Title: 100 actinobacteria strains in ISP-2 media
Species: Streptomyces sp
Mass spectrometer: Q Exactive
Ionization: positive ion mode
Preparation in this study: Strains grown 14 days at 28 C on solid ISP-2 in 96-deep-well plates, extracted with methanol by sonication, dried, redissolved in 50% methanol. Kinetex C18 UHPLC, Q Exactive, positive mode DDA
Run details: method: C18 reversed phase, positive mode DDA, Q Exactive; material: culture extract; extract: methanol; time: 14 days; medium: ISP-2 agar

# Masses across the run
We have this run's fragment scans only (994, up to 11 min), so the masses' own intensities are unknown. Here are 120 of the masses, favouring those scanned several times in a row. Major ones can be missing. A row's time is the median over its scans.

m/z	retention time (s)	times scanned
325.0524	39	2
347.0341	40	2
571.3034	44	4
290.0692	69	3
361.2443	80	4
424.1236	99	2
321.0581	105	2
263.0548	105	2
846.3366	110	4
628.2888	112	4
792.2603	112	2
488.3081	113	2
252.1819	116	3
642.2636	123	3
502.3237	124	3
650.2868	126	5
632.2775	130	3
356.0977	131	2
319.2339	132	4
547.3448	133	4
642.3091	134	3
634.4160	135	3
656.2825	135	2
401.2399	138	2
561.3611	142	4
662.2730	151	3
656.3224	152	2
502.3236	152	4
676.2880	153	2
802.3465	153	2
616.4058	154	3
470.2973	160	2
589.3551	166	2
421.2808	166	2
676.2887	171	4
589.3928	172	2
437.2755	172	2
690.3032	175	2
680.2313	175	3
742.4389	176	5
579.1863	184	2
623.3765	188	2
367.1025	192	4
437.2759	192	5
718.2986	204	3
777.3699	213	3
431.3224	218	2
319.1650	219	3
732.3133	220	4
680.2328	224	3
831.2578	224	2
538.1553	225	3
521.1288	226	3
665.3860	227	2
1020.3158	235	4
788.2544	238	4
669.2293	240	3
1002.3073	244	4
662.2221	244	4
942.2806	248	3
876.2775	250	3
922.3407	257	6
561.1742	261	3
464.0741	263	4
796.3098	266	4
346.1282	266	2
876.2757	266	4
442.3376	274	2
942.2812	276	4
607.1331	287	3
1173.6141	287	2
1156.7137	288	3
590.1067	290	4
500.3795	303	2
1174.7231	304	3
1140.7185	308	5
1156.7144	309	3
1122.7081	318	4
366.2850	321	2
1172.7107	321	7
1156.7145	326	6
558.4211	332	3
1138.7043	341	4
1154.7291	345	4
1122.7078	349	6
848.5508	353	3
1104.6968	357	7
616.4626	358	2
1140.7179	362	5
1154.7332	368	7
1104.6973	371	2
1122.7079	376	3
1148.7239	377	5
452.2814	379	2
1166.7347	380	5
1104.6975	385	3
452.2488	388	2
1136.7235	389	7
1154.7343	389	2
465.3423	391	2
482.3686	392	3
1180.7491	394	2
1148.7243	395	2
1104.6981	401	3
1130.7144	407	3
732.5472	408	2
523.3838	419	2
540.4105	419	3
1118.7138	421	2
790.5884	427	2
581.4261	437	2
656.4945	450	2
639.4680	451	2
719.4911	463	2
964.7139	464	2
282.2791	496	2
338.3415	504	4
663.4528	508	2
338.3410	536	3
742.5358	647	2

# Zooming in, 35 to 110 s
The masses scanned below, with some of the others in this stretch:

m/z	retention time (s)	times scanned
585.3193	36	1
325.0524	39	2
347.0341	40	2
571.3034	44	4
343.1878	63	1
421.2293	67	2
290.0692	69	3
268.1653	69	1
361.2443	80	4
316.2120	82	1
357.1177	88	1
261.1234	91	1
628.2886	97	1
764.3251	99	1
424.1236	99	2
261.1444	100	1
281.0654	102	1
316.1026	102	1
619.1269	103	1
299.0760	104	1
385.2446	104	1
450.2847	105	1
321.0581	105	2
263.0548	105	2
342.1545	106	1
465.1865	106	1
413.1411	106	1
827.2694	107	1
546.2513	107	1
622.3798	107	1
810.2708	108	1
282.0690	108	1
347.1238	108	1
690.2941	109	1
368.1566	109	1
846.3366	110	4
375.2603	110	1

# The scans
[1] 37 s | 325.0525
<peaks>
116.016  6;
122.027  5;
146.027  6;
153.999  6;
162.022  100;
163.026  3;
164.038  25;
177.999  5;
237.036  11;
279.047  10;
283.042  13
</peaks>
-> [M+H]+ of N,N'-Diacetyl-L-cystine (C10H16N2O6S2); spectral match. CC(=O)NC(CSSCC(NC(C)=O)C(=O)O)C(=O)O.
Peaks: 116.016 C4H6NOS+ | 122.027 C3H8NO2S+ | 146.027 C5H8NO2S+ | 153.999 C3H8NO2S2+ | 162.022 C5H8NO3S+ | 164.038 C5H10NO3S+ | 177.999 C5H8NO2S2+ | 237.036 C7H13N2O3S2+ | 279.047 C9H15N2O4S2+ | 283.042 C8H15N2O5S2+

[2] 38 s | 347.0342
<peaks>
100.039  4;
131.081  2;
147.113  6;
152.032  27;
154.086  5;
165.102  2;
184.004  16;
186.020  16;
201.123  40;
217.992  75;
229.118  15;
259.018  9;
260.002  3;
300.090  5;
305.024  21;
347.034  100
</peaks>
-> Elutes with scan 1, and together they fit one molecule, C10H16N2O6S2, as [M+H]+ there and [M+Na]+ here. Tentatively N,N'-Diacetyl-L-cystine, CC(=O)NC(CSSCC(NC(C)=O)C(=O)O)C(=O)O (C10H16N2O6S2, [M+Na]+). (p = 0.66). Likely class: Carboxylic acids and derivatives.
Ranked candidates for C10H16N2O6S2 [M+Na]+: 0.66 N,N'-Diacetyl-L-cystine, CC(=O)NC(CSSCC(NC(C)=O)C(=O)O)C(=O)O | 0.34 something else
Peaks: 100.039 C4H6NO2+ | 147.113 C6H15N2O2+ | 152.032 C5H7NNaO3+ | 154.086 C8H12NO2+ | 217.992 C5H9NNaO3S2+ | 259.018 C7H12N2NaO3S2+ | 305.024 C8H14N2NaO5S2+ | 347.034 C10H16N2NaO6S2+ precursor

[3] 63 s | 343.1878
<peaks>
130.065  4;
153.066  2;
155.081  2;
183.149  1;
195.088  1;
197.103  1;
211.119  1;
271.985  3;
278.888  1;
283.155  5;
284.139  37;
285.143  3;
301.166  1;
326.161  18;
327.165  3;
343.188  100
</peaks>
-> Likely formula C17H22N6O2 ([M+H]+, ion C17H23N6O2+). (p = 0.97).
Ranked candidates for C17H22N6O2 [M+H]+: 0.18 NC(N)=NCCCC1NC(=O)C(Cc2c[nH]c3ccccc23)NC1=O | 0.82 something else
Peaks: 130.065 C9H8N+ | 153.066 C7H9N2O2+ | 155.081 C7H11N2O2+ | 283.155 C16H19N4O+ | 284.139 C16H18N3O2+ | 326.161 C17H20N5O2+ | 343.188 C17H23N6O2+ precursor

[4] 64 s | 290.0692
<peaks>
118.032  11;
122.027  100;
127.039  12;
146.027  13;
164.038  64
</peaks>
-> Likely formula C11H15NO6S ([M+H]+, ion C11H16NO6S+). (p = 0.94). Likely class: Carboxylic acids and derivatives.
Ranked candidates for C11H15NO6S [M+H]+: 0.12 CC(=O)NC(CSC1CC(=O)CC1C(=O)O)C(=O)O (in silico) | 0.06 CC(=O)NC(CSCC1C(=O)CC1C(=O)O)C(=O)O | 0.03 CC(=O)NC(CSC(C=CC=O)CC(=O)O)C(=O)O (in silico) | 0.79 something else
Peaks: 118.032 C4H8NOS+ | 122.027 C3H8NO2S+ | 127.039 C6H7O3+ | 146.027 C5H8NO2S+ | 164.038 C5H10NO3S+

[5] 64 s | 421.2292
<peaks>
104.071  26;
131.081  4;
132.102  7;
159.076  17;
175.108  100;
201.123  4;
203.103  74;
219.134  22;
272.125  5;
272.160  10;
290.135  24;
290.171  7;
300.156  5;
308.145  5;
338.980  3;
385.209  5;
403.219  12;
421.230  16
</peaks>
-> Likely formula C17H32N4O8 ([M+H]+, ion C17H33N4O8+). (p = 1.00).
Peaks: 104.071 C4H10NO2+ | 132.102 C6H14NO2+ | 159.076 C6H11N2O3+ | 175.108 C7H15N2O3+ | 203.103 C8H15N2O4+ | 219.134 C9H19N2O4+ | 272.125 C11H18N3O5+ | 272.160 C12H22N3O4+ | 290.135 C11H20N3O6+ | 290.171 C12H24N3O5+ | 300.156 C13H22N3O5+ | 308.145 C11H22N3O7+ | 385.209 C17H29N4O6+ | 403.219 C17H31N4O7+ | 421.230 C17H33N4O8+ precursor

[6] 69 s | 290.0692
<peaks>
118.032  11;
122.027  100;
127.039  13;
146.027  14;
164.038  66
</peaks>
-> Likely formula C11H15NO6S ([M+H]+, ion C11H16NO6S+). (p = 0.94). Likely class: Carboxylic acids and derivatives.
Ranked candidates for C11H15NO6S [M+H]+: 0.12 CC(=O)NC(CSC1CC(=O)CC1C(=O)O)C(=O)O (in silico) | 0.06 CC(=O)NC(CSCC1C(=O)CC1C(=O)O)C(=O)O | 0.03 CC(=O)NC(CSC(C=CC=O)CC(=O)O)C(=O)O (in silico) | 0.79 something else
Peaks: 118.032 C4H8NOS+ | 122.027 C3H8NO2S+ | 127.039 C6H7O3+ | 146.027 C5H8NO2S+ | 164.038 C5H10NO3S+

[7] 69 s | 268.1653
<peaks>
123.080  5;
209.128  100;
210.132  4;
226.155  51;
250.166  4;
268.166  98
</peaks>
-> Likely formula C13H21N3O3 ([M+H]+, ion C13H22N3O3+). (p = 0.94). Likely class: Carboxylic acids and derivatives.
Ranked candidates for C13H21N3O3 [M+H]+: 0.21 CC(=O)NCCCCC1NC(=O)C2CCCN2C1=O (in silico) | 0.79 something else
Peaks: 123.080 C8H11O+ | 209.128 C11H17N2O2+ | 226.155 C11H20N3O2+ | 268.166 C13H22N3O3+ precursor

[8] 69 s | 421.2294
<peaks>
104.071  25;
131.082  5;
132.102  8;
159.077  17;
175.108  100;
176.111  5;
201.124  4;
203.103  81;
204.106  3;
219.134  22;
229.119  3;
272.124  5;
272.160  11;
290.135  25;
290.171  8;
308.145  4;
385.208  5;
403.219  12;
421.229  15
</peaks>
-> Likely formula C17H32N4O8 ([M+H]+, ion C17H33N4O8+). (p = 1.00).
Peaks: 104.071 C4H10NO2+ | 131.082 C5H11N2O2+ | 132.102 C6H14NO2+ | 159.077 C6H11N2O3+ | 175.108 C7H15N2O3+ | 201.124 C9H17N2O3+ | 203.103 C8H15N2O4+ | 219.134 C9H19N2O4+ | 272.124 C11H18N3O5+ | 272.160 C12H22N3O4+ | 290.135 C11H20N3O6+ | 290.171 C12H24N3O5+ | 385.208 C17H29N4O6+ | 403.219 C17H31N4O7+ | 421.229 C17H33N4O8+ precursor

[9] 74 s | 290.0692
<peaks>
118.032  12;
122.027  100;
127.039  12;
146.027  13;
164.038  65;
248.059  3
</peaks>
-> Likely formula C11H15NO6S ([M+H]+, ion C11H16NO6S+). (p = 0.94). Likely class: Carboxylic acids and derivatives.
Ranked candidates for C11H15NO6S [M+H]+: 0.12 CC(=O)NC(CSC1CC(=O)CC1C(=O)O)C(=O)O (in silico) | 0.06 CC(=O)NC(CSCC1C(=O)CC1C(=O)O)C(=O)O | 0.03 CC(=O)NC(CSC(C=CC=O)CC(=O)O)C(=O)O (in silico) | 0.79 something else
Peaks: 118.032 C4H8NOS+ | 122.027 C3H8NO2S+ | 127.039 C6H7O3+ | 146.027 C5H8NO2S+ | 164.038 C5H10NO3S+

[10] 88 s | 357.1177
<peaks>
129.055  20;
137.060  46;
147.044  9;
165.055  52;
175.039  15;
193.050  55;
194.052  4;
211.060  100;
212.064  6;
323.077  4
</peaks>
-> Likely formula C16H20O9 ([M+H]+, ion C16H21O9+). (p = 0.94).
Peaks: 129.055 C6H9O3+ | 137.060 C8H9O2+ | 147.044 C9H7O2+ | 165.055 C9H9O3+ | 175.039 C10H7O3+ | 193.050 C10H9O4+ | 211.060 C10H11O5+

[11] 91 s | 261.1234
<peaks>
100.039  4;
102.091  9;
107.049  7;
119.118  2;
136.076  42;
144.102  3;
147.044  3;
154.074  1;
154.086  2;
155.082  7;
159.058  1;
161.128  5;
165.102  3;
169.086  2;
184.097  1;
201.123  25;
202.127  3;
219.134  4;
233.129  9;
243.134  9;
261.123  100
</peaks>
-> [M+H]+ of C14H16N2O3: cyclo(tyrosyl-prolyl), O=C1NC(Cc2ccc(O)cc2)C(=O)N2CCCC12, or an isomer much like it. (p = 0.96). Likely class: Carboxylic acids and derivatives.
Ranked candidates for C14H16N2O3 [M+H]+: 0.50 cyclo(tyrosyl-prolyl), O=C1NC(Cc2ccc(O)cc2)C(=O)N2CCCC12 | 0.50 something else
Peaks: 100.039 C4H6NO2+ | 102.091 C5H12NO+ | 107.049 C7H7O+ | 136.076 C8H10NO+ | 147.044 C9H7O2+ | 155.082 C7H11N2O2+ | 165.102 C9H13N2O+ | 169.086 C9H13O3+ | 233.129 C13H17N2O2+ | 261.123 C14H17N2O3+ precursor

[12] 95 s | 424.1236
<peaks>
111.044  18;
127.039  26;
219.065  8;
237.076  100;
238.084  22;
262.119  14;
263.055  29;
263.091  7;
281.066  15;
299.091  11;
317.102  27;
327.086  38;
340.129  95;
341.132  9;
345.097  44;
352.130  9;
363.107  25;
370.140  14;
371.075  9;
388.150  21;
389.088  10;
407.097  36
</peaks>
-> Likely formula C19H18O10 ([M+NH4]+, ion C19H22NO10+). (p = 0.98).
Peaks: 111.044 C6H7O2+ | 127.039 C6H7O3+ | 219.065 C12H11O4+ | 237.076 C12H13O5+ | 238.084 C12H14O5+• | 262.119 C15H18O4+• | 263.055 C13H11O6+ | 263.091 C14H15O5+ | 281.066 C13H13O7+ | 299.091 C17H15O5+ | 317.102 C17H17O6+ | 327.086 C18H15O6+ | 345.097 C18H17O7+ | 363.107 C18H19O8+ | 371.075 C19H15O8+ | 389.088 C19H17O9+ | 407.097 C19H19O10+

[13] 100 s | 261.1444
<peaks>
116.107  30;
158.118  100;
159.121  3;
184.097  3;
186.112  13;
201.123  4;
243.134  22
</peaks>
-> Likely formula C11H20N2O5 ([M+H]+, ion C11H21N2O5+). (p = 0.99).
Peaks: 116.107 C6H14NO+ | 158.118 C8H16NO2+ | 186.112 C9H16NO3+ | 243.134 C11H19N2O4+

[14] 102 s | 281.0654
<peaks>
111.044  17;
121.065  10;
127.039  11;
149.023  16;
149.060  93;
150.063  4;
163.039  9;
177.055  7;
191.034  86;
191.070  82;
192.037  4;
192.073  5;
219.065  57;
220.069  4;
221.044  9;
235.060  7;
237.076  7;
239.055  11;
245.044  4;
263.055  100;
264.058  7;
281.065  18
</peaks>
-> Ion formula C13H13O7+; adduct and structure open. (p = 0.99).
Peaks: 111.044 C6H7O2+ | 121.065 C8H9O+ | 127.039 C6H7O3+ | 149.023 C8H5O3+ | 149.060 C9H9O2+ | 163.039 C9H7O3+ | 177.055 C10H9O3+ | 191.034 C10H7O4+ | 191.070 C11H11O3+ | 219.065 C12H11O4+ | 221.044 C11H9O5+ | 235.060 C12H11O5+ | 237.076 C12H13O5+ | 239.055 C11H11O6+ | 245.044 C13H9O5+ | 263.055 C13H11O6+ | 281.065 C13H13O7+ precursor

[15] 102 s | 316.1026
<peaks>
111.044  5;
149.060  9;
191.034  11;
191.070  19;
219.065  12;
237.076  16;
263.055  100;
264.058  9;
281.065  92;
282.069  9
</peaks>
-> Ion formula C13H18NO8+; adduct and structure open. (p = 1.00).
Peaks: 111.044 C6H7O2+ | 149.060 C9H9O2+ | 191.034 C10H7O4+ | 191.070 C11H11O3+ | 219.065 C12H11O4+ | 237.076 C12H13O5+ | 263.055 C13H11O6+ | 281.065 C13H13O7+

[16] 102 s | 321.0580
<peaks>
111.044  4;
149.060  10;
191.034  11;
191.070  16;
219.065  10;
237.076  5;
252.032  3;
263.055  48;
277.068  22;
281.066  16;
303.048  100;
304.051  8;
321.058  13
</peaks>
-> Ion formula C13H14NaO8+; adduct and structure open. (p = 0.95).
Peaks: 111.044 C6H7O2+ | 149.060 C9H9O2+ | 191.034 C10H7O4+ | 191.070 C11H11O3+ | 219.065 C12H11O4+ | 237.076 C12H13O5+ | 263.055 C13H11O6+ | 277.068 C12H14NaO6+ | 281.066 C13H13O7+ | 303.048 C13H12NaO7+ | 321.058 C13H14NaO8+ precursor

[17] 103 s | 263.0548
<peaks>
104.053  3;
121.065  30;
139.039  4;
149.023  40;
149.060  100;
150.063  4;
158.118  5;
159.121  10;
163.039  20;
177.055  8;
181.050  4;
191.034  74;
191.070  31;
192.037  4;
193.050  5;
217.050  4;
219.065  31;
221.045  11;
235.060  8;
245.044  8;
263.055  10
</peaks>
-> Ion formula C13H11O6+; adduct and structure open. (p = 1.00).
Peaks: 149.023 C8H5O3+ | 149.060 C9H9O2+ | 163.039 C9H7O3+ | 177.055 C10H9O3+ | 181.050 C9H9O4+ | 191.034 C10H7O4+ | 191.070 C11H11O3+ | 193.050 C10H9O4+ | 219.065 C12H11O4+ | 221.045 C11H9O5+ | 235.060 C12H11O5+ | 245.044 C13H9O5+ | 263.055 C13H11O6+ precursor

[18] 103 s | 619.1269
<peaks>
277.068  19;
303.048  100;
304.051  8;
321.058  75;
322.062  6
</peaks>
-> Best ion formula, uncertain: C26H28NaO16+. (p = 0.76).
Peaks: 277.068 C12H14NaO6+ | 303.048 C13H12NaO7+ | 321.058 C13H14NaO8+

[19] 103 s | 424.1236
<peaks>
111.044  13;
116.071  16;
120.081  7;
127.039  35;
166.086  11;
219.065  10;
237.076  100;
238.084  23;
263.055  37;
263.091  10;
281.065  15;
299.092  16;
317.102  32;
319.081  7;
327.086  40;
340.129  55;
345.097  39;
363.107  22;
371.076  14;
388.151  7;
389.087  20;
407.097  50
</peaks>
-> Likely formula C19H18O10 ([M+NH4]+, ion C19H22NO10+). (p = 0.98).
Peaks: 111.044 C6H7O2+ | 127.039 C6H7O3+ | 166.086 C9H12NO2+ | 219.065 C12H11O4+ | 237.076 C12H13O5+ | 238.084 C12H14O5+• | 263.055 C13H11O6+ | 263.091 C14H15O5+ | 281.065 C13H13O7+ | 299.092 C17H15O5+ | 317.102 C17H17O6+ | 319.081 C16H15O7+ | 327.086 C18H15O6+ | 345.097 C18H17O7+ | 363.107 C18H19O8+ | 371.076 C19H15O8+ | 389.087 C19H17O9+ | 407.097 C19H19O10+

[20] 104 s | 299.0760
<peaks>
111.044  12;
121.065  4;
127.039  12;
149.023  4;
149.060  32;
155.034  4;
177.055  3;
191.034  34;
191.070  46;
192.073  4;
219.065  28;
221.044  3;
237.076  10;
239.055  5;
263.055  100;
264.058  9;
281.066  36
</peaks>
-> Ion formula C13H15O8+; adduct and structure open. (p = 0.97).
Peaks: 111.044 C6H7O2+ | 121.065 C8H9O+ | 127.039 C6H7O3+ | 149.023 C8H5O3+ | 149.060 C9H9O2+ | 191.034 C10H7O4+ | 191.070 C11H11O3+ | 219.065 C12H11O4+ | 237.076 C12H13O5+ | 239.055 C11H11O6+ | 263.055 C13H11O6+ | 281.066 C13H13O7+

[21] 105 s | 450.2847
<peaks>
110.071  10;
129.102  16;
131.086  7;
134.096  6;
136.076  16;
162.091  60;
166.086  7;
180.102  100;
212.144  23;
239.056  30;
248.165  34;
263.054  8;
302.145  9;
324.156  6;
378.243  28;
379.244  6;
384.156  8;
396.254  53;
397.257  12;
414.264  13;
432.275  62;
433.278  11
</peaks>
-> Ion formula C25H40NO6+; adduct and structure open. (p = 0.98).
Peaks: 131.086 C10H11+ | 134.096 C9H12N+ | 136.076 C8H10NO+ | 162.091 C10H12NO+ | 166.086 C9H12NO2+ | 180.102 C10H14NO2+ | 212.144 C15H18N+ | 239.056 C11H11O6+ | 248.165 C15H22NO2+ | 378.243 C25H32NO2+ | 396.254 C25H34NO3+ | 414.264 C25H36NO4+ | 432.275 C25H38NO5+

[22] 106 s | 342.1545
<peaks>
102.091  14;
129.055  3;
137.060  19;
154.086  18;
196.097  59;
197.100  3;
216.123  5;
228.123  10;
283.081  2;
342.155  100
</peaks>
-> Best ion formula, uncertain: C16H24NO7+. (p = 0.81).
Peaks: 102.091 C5H12NO+ | 129.055 C6H9O3+ | 137.060 C8H9O2+ | 154.086 C8H12NO2+ | 196.097 C10H14NO3+ | 216.123 C10H18NO4+ | 228.123 C11H18NO4+ | 342.155 C16H24NO7+ precursor

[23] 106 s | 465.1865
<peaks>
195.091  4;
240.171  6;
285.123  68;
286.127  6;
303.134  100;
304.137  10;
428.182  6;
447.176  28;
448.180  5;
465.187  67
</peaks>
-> Likely formula C22H28N2O9 ([M+H]+, ion C22H29N2O9+). (p = 0.98). Likely class: Harmala alkaloids.
Peaks: 285.123 C16H17N2O3+ | 303.134 C16H19N2O4+ | 447.176 C22H27N2O8+ | 465.187 C22H29N2O9+ precursor

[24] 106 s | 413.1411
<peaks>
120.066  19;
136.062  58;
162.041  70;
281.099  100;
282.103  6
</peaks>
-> C15H20N6O8, seen as [M+H]+. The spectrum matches N6-Threonylcarbamoyladenosine, CC(O)C(NC(=O)Nc1ncnc2c1ncn2C1OC(CO)C(O)C1O)C(=O)O (MSI level 2). Class: Nucleosides, nucleotides, and analogues / Purine nucleosides.
Peaks: 120.066 C4H10NO3+ | 136.062 C5H6N5+ protonated adenine | 162.041 C6H4N5O+ | 281.099 C10H13N6O4+

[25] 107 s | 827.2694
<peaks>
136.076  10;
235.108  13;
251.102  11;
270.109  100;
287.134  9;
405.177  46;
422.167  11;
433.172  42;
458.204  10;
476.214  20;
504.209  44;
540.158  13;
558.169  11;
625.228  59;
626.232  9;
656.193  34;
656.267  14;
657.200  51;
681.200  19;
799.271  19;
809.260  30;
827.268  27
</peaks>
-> Mass differences fit H2O to 809.260. Small ions: 136.076 C8H10NO+. No formula scored well. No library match.

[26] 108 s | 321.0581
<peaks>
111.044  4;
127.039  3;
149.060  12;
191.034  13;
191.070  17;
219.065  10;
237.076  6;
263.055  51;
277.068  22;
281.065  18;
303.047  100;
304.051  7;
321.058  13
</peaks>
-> Likely formula C13H14O8 ([M+Na]+, ion C13H14NaO8+). (p = 0.94).
Peaks: 111.044 C6H7O2+ | 149.060 C9H9O2+ | 191.034 C10H7O4+ | 191.070 C11H11O3+ | 219.065 C12H11O4+ | 237.076 C12H13O5+ | 263.055 C13H11O6+ | 277.068 C12H14NaO6+ | 281.065 C13H13O7+ | 303.047 C13H12NaO7+ | 321.058 C13H14NaO8+ precursor

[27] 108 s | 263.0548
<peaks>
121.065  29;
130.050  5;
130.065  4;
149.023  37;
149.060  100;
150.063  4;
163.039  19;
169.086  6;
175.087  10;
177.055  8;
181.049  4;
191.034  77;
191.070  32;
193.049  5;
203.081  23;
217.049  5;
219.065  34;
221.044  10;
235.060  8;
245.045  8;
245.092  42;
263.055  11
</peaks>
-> Appears at about the same time as scan 26, and together they fit one molecule, C13H14O8, as [M+Na]+ there and [M+H-2H2O]+ here. The ion is then C13H11O6+.
Peaks: 149.023 C8H5O3+ | 149.060 C9H9O2+ | 163.039 C9H7O3+ | 177.055 C10H9O3+ | 181.049 C9H9O4+ | 191.034 C10H7O4+ | 191.070 C11H11O3+ | 193.049 C10H9O4+ | 217.049 C12H9O4+ | 219.065 C12H11O4+ | 221.044 C11H9O5+ | 235.060 C12H11O5+ | 245.045 C13H9O5+ | 263.055 C13H11O6+ precursor

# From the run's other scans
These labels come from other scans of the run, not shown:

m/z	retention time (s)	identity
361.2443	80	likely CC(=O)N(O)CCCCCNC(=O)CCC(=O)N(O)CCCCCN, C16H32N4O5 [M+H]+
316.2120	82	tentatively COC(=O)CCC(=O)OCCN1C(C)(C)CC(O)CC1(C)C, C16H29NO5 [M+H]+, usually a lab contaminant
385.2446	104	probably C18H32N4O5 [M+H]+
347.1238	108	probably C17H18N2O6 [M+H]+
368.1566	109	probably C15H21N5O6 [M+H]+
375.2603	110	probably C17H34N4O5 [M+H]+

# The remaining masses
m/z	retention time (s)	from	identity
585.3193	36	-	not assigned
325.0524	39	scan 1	putatively N,N'-Diacetyl-L-cystine, C10H16N2O6S2 [M+H]+
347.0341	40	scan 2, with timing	probably [M+Na]+ of the molecule that gives 325.0524 (putatively N,N'-Diacetyl-L-cystine)
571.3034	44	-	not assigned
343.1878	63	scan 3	probably C17H22N6O2 [M+H]+
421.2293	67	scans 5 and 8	probably C17H32N4O8 [M+H]+
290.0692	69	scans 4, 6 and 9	probably C11H15NO6S [M+H]+
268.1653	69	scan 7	probably C13H21N3O3 [M+H]+
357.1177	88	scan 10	probably C16H20O9 [M+H]+
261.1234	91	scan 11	cyclo(tyrosyl-prolyl) or an isomer, C14H16N2O3 [M+H]+
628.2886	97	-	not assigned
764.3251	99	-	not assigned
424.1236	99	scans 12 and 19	probably C19H18O10 [M+NH4]+
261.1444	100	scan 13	probably C11H20N2O5 [M+H]+
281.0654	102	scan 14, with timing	probably [M+H-H2O]+ of the molecule that gives 321.0581 (C13H14O8)
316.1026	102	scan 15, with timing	probably [M+NH4]+ of the molecule that gives 321.0581 (C13H14O8)
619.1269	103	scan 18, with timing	probably [2M+Na]+ of the molecule that gives 321.0581 (C13H14O8)
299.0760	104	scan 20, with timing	probably [M+H]+ of the molecule that gives 321.0581 (C13H14O8)
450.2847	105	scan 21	C25H40NO6+
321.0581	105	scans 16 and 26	probably C13H14O8 [M+Na]+
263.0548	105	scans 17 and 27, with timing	probably [M+H-2H2O]+ of the molecule that gives 321.0581 (C13H14O8)
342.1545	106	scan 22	tentatively C16H24NO7+
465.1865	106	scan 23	probably C22H28N2O9 [M+H]+
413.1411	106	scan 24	putatively N6-Threonylcarbamoyladenosine, C15H20N6O8 [M+H]+
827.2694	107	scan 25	not assigned
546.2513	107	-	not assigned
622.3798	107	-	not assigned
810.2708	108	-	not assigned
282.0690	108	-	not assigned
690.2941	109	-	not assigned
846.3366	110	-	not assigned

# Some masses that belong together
- At 39 s, 2 masses probably come from one molecule, putatively N,N'-Diacetyl-L-cystine (C10H16N2O6S2): 325.0524 [M+H]+ and 347.0341 [M+Na]+.
- At 105 s, 6 masses probably come from one molecule, C13H14O8: 321.0581 [M+Na]+, 299.0760 [M+H]+, 316.1026 [M+NH4]+, 281.0654 [M+H-H2O]+, 263.0548 [M+H-2H2O]+ and 619.1269 [2M+Na]+.